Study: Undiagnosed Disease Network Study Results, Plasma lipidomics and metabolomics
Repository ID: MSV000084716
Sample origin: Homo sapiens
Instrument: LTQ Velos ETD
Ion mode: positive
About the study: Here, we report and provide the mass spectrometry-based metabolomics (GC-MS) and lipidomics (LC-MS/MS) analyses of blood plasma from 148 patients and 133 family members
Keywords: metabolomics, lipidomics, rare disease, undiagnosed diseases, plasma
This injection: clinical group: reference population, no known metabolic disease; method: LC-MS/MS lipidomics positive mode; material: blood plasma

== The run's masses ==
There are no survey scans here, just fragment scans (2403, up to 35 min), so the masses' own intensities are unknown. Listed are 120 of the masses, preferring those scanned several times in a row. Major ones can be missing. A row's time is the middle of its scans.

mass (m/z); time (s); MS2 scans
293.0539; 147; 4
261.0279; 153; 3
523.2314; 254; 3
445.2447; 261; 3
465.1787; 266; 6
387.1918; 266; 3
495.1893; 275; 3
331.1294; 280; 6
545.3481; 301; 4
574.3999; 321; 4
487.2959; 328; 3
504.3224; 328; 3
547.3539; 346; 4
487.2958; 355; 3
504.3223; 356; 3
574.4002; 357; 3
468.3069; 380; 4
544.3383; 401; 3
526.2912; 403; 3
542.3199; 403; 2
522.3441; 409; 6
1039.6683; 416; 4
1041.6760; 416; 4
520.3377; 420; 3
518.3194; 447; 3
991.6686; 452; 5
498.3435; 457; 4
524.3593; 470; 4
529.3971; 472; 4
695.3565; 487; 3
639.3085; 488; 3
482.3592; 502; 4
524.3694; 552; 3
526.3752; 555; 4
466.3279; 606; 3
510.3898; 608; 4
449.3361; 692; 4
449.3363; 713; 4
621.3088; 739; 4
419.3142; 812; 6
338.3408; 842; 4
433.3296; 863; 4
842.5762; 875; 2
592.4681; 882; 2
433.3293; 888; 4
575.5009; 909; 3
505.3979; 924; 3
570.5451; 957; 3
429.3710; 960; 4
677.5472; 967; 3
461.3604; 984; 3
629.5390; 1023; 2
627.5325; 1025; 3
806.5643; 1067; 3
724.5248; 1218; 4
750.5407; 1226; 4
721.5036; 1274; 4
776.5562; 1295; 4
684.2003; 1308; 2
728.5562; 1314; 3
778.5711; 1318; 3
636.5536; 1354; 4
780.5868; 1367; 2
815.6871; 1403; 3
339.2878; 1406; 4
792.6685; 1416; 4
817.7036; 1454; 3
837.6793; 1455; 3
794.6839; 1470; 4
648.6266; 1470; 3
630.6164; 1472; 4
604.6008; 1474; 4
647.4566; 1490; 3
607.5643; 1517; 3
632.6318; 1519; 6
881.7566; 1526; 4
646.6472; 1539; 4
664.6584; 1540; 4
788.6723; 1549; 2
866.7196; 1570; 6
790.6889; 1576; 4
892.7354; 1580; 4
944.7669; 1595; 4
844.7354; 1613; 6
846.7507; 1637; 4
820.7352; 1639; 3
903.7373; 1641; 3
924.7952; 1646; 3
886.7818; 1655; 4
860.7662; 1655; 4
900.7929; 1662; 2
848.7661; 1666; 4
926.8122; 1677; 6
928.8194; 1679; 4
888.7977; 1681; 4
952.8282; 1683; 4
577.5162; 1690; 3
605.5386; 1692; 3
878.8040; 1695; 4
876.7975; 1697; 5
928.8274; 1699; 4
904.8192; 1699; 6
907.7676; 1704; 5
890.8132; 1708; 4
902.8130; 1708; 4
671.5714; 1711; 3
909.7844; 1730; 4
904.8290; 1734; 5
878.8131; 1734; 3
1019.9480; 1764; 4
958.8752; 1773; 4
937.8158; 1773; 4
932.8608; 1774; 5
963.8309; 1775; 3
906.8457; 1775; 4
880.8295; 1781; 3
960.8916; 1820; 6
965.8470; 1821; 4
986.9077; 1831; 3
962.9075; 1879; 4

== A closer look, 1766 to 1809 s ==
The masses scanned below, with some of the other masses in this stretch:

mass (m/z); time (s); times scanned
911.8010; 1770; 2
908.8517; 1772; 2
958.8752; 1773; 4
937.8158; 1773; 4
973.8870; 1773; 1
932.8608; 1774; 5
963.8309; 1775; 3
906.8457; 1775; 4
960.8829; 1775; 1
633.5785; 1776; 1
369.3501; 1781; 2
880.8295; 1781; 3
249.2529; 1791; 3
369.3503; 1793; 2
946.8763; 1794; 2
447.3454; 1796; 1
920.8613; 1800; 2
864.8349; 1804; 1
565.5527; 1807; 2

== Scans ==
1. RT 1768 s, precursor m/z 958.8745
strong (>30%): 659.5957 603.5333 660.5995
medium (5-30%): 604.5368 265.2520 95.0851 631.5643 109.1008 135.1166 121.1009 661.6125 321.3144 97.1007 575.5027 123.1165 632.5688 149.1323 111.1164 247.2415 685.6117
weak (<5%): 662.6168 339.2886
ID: [M+NH4]+ of TG 58:3, C61H112O6 (rule-based lipid annotation). Sum composition; the individual chains are not resolved.
Assigned peaks:
  95.0851 C7H11+
  97.1007 C7H13+
  109.1008 C8H13+
  111.1164 C8H15+
  121.1009 C9H13+
  123.1165 C9H15+
  135.1166 C10H15+
  149.1323 C11H17+
  247.2415 C18H31+
  265.2520 C18H33O+
  321.3144 C22H41O+
  339.2886 C21H39O3+
  575.5027 C37H67O4+
  603.5333 C39H71O4+
  631.5643 C41H75O4+
  659.5957 C43H79O4+
  661.6125 C43H81O4+
  685.6117 C45H81O4+

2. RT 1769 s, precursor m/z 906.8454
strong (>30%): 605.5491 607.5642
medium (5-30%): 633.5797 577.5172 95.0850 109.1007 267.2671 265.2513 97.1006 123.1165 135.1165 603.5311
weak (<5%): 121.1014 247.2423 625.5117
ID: Lipid: TG 54:1 (C57H108O6, [M+NH4]+).
Assigned peaks:
  95.0850 C7H11+
  97.1006 C7H13+
  109.1007 C8H13+
  121.1014 C9H13+
  123.1165 C9H15+
  135.1165 C10H15+
  247.2423 C18H31+
  265.2513 C18H33O+
  267.2671 C18H35O+
  577.5172 C37H69O4+
  605.5491 C39H73O4+
  607.5642 C39H75O4+
  633.5797 C41H77O4+

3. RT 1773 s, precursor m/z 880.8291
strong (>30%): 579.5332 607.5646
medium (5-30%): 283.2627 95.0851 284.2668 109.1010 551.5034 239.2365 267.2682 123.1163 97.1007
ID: triacylglycerol; TG 52:0; C55H106O6; [M+NH4]+.
Assigned peaks:
  95.0851 C7H11+
  97.1007 C7H13+
  109.1010 C8H13+
  123.1163 C9H15+
  239.2365 C16H31O+
  267.2682 C18H35O+
  283.2627 C18H35O2+
  551.5034 C35H67O4+
  579.5332 C37H71O4+
  607.5646 C39H75O4+

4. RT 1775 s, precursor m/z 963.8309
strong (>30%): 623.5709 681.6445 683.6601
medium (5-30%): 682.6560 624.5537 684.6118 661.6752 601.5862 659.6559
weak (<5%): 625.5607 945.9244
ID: Elutes with scan 1, and together they fit one molecule, C61H112O6, as [M+NH4]+ there and [M+Na]+ here. That would make the ion C61H112NaO6+.

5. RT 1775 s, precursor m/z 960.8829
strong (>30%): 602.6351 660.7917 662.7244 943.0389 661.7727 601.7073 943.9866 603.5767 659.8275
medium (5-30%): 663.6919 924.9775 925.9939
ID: Best ion formula, uncertain: C61H116NO6+. The selected precursor is its M+2 isotope peak.

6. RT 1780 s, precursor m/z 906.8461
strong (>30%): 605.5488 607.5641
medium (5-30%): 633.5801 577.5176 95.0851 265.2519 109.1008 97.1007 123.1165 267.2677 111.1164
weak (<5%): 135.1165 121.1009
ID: Lipid: TG 54:1 (C57H108O6, [M+NH4]+).
Assigned peaks:
  95.0851 C7H11+
  97.1007 C7H13+
  109.1008 C8H13+
  111.1164 C8H15+
  121.1009 C9H13+
  123.1165 C9H15+
  135.1165 C10H15+
  265.2519 C18H33O+
  267.2677 C18H35O+
  577.5176 C37H69O4+
  605.5488 C39H73O4+
  607.5641 C39H75O4+
  633.5801 C41H77O4+

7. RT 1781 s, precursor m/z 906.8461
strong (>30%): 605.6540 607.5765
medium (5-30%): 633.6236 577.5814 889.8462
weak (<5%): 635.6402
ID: Best ion formula, uncertain: C57H112NO6+. A better scan would help confirm this.

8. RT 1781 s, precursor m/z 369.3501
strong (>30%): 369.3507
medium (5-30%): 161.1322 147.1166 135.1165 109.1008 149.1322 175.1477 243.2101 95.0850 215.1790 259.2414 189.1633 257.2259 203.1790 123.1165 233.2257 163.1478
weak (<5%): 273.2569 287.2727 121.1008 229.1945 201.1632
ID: Ion formula C27H45+; adduct and structure open. (p = 1.00). Likely class: Steroids and steroid derivatives.
Assigned peaks:
  95.0850 C7H11+
  109.1008 C8H13+
  121.1008 C9H13+
  123.1165 C9H15+
  135.1165 C10H15+
  147.1166 C11H15+
  149.1322 C11H17+
  161.1322 C12H17+
  163.1478 C12H19+
  175.1477 C13H19+
  189.1633 C14H21+
  201.1632 C15H21+
  203.1790 C15H23+
  215.1790 C16H23+
  229.1945 C17H25+
  233.2257 C17H29+
  243.2101 C18H27+
  257.2259 C19H29+
  259.2414 C19H31+
  273.2569 C20H33+ (C7H12 lost)
  287.2727 C21H35+ (C6H10 lost)
  369.3507 C27H45+ (precursor)

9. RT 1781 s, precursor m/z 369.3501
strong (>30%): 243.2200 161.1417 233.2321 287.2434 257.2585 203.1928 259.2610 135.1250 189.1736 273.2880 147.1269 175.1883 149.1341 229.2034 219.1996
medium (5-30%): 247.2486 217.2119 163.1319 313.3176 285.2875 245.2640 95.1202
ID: Ion formula C27H45+; adduct and structure open. A better scan would help confirm this. Much of the strong signal is not assigned to this ion.

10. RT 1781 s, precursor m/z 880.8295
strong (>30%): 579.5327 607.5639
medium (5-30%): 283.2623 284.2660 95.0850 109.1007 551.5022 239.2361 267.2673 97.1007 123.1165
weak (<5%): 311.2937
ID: Level 3: TG 52:0 | C55H106O6 | [M+NH4]+. Only the total of carbons and double bonds is known.
Assigned peaks:
  95.0850 C7H11+
  97.1007 C7H13+
  109.1007 C8H13+
  123.1165 C9H15+
  239.2361 C16H31O+
  267.2673 C18H35O+
  283.2623 C18H35O2+
  311.2937 C20H39O2+
  551.5022 C35H67O4+
  579.5327 C37H71O4+
  607.5639 C39H75O4+

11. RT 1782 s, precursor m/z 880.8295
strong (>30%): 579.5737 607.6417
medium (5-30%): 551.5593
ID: Best ion formula, uncertain: C55H110NO6+.

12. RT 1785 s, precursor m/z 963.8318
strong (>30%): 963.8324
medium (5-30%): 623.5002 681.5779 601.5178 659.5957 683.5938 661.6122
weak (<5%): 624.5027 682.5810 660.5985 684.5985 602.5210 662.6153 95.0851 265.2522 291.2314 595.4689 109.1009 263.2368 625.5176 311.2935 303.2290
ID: This mass peaks at the same time as that of scan 1, and together they fit one molecule, C61H112O6, as [M+NH4]+ there and [M+Na]+ here. So this ion is probably C61H112NaO6+.
Assigned peaks:
  95.0851 C7H11+
  109.1009 C8H13+
  263.2368 C18H31O+
  265.2522 C18H33O+
  291.2314 C19H31O2+
  303.2290 C18H32NaO2+
  311.2935 C20H39O2+
  595.4689 C37H64NaO4+
  601.5178 C39H69O4+
  623.5002 C39H68NaO4+
  625.5176 C41H69O4+
  661.6122 C43H81O4+
  963.8324 C61H112NaO6+ (precursor)

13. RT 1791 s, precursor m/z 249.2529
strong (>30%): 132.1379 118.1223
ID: Low-mass fragments fit 132.1379 C7H18NO+, 118.1223 C6H16NO+. Formula: undetermined. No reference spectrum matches.

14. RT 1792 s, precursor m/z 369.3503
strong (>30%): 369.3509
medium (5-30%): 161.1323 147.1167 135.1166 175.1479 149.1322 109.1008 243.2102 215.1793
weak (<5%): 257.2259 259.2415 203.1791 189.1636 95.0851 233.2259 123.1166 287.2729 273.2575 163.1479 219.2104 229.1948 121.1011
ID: Ion formula C27H45+; adduct and structure open. (p = 1.00). Likely class: Steroids and steroid derivatives.
Assigned peaks:
  95.0851 C7H11+
  109.1008 C8H13+
  121.1011 C9H13+
  123.1166 C9H15+
  135.1166 C10H15+
  147.1167 C11H15+
  149.1322 C11H17+
  161.1323 C12H17+
  163.1479 C12H19+
  175.1479 C13H19+
  189.1636 C14H21+
  203.1791 C15H23+
  215.1793 C16H23+
  219.2104 C16H27+
  229.1948 C17H25+
  233.2259 C17H29+
  243.2102 C18H27+
  257.2259 C19H29+
  259.2415 C19H31+
  273.2575 C20H33+ (C7H12 lost)
  287.2729 C21H35+ (C6H10 lost)
  369.3509 C27H45+ (precursor)

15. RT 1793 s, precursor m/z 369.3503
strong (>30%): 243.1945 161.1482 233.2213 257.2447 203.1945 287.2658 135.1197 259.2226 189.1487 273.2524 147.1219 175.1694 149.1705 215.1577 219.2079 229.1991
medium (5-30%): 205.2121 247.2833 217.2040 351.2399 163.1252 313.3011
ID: Ion formula C27H45+; adduct and structure open. A better scan would help confirm this. Much of the strong signal is not assigned to this ion.

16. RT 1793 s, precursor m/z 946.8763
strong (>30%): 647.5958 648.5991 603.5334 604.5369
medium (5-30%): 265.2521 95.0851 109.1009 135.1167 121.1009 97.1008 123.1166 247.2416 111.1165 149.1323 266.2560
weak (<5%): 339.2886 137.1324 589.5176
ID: Lipid: TG 57:2 (C60H112O6, [M+NH4]+).
Assigned peaks:
  95.0851 C7H11+
  97.1008 C7H13+
  109.1009 C8H13+
  111.1165 C8H15+
  121.1009 C9H13+
  123.1166 C9H15+
  135.1167 C10H15+
  137.1324 C10H17+
  149.1323 C11H17+
  247.2416 C18H31+
  265.2521 C18H33O+
  339.2886 C21H39O3+
  589.5176 C38H69O4+
  603.5334 C39H71O4+
  647.5958 C42H79O4+

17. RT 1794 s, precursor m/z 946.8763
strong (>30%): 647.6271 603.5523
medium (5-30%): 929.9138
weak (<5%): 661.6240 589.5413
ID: Best ion formula, uncertain: C60H116NO6+.

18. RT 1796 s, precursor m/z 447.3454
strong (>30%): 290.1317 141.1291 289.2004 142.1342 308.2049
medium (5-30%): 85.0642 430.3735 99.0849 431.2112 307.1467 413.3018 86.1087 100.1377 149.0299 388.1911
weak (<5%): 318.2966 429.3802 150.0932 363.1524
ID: Best ion formula, uncertain: C28H47O4+. Much of the strong signal is not assigned to this ion.

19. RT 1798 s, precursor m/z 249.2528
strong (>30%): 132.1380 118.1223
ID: Low-mass fragments fit 132.1380 C7H18NO+, 118.1223 C6H16NO+. Formula: undetermined. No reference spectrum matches.

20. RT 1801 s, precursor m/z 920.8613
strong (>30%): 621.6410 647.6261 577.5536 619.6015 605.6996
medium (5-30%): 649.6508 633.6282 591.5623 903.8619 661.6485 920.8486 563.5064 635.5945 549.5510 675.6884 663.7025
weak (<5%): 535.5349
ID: Ion formula C58H114NO6+; adduct and structure open. (p = 0.91). Likely class: Glycerolipids.
Assigned peaks:
  577.5536 C38H73O3+
  619.6015 C41H79O3+
  635.5945 C41H79O4+
  661.6485 C44H85O3+

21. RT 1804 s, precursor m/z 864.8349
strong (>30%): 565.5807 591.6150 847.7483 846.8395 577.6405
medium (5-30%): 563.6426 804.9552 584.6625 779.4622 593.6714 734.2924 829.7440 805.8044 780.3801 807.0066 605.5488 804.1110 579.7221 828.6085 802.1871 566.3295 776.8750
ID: Best ion formula, uncertain: C55H110NO5+.

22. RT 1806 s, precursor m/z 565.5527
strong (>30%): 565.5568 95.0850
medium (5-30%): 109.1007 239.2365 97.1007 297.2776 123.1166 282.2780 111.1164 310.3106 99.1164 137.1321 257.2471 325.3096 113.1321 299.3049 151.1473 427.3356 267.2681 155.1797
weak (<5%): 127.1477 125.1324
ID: Tentative formulas, best first: C37H73O3+ 0.73. The first would be C37H72O3 as [M+H]+. Assuming C37H73O3+: peaks explained: 325.3096 C21H41O2+, 297.2776 C19H37O2+, 267.2681 C18H35O+, 257.2471 C16H33O2+, 239.2365 C16H31O+, 155.1797 C11H23+, 151.1473 C11H19+, 137.1321 C10H17+, 127.1477 C9H19+, 125.1324 C9H17+, 123.1166 C9H15+, 113.1321 C8H17+, 111.1164 C8H15+, 109.1007 C8H13+, 99.1164 C7H15+, 97.1007 C7H13+, 95.0850 C7H11+. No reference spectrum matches.

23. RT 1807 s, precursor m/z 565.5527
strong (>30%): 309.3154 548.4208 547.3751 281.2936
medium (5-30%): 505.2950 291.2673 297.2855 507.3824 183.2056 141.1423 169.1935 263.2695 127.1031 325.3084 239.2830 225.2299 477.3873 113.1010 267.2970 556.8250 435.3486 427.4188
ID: Best ion formula, uncertain: C37H73O3+.

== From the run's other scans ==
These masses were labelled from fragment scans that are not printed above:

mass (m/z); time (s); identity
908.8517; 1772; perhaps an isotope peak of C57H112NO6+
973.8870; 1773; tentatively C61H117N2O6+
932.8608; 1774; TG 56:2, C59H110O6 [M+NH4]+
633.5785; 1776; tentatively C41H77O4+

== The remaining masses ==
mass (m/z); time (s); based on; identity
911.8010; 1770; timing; probably [M+Na]+ of the molecule that gives 906.8457 (TG 54:1)
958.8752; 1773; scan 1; TG 58:3, C61H112O6 [M+NH4]+
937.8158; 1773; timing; probably [M+Na]+ of the molecule that gives 932.8608 (TG 56:2)
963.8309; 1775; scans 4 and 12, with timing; probably [M+Na]+ of the molecule that gives 958.8752 (TG 58:3)
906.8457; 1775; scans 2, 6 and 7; TG 54:1, C57H108O6 [M+NH4]+
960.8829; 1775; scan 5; perhaps an isotope peak of C61H116NO6+
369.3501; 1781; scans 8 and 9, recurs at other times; C27H45+ (perhaps background, or a peak's tail)
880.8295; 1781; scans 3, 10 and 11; TG 52:0, C55H106O6 [M+NH4]+
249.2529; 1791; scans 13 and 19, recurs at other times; unassigned (perhaps background, or a peak's tail)
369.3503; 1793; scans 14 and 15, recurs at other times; C27H45+ (perhaps background, or a peak's tail)
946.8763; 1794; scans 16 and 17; TG 57:2, C60H112O6 [M+NH4]+
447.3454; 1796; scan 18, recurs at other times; tentatively C28H47O4+ (the spectrum may be mixed) (perhaps background, or a peak's tail)
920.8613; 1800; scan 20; C58H114NO6+
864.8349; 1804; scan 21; tentatively C55H110NO5+
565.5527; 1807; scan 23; tentatively C37H73O3+

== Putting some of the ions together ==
- At 1773 s, 2 masses probably come from one molecule, TG 58:3 (C61H112O6): 958.8752 [M+NH4]+ and 963.8309 [M+Na]+.
- At 1774 s, 2 masses probably come from one molecule, TG 56:2 (C59H110O6): 932.8608 [M+NH4]+ and 937.8158 [M+Na]+.
- At 1775 s, 2 masses probably come from one molecule, TG 54:1 (C57H108O6): 906.8457 [M+NH4]+ and 911.8010 [M+Na]+.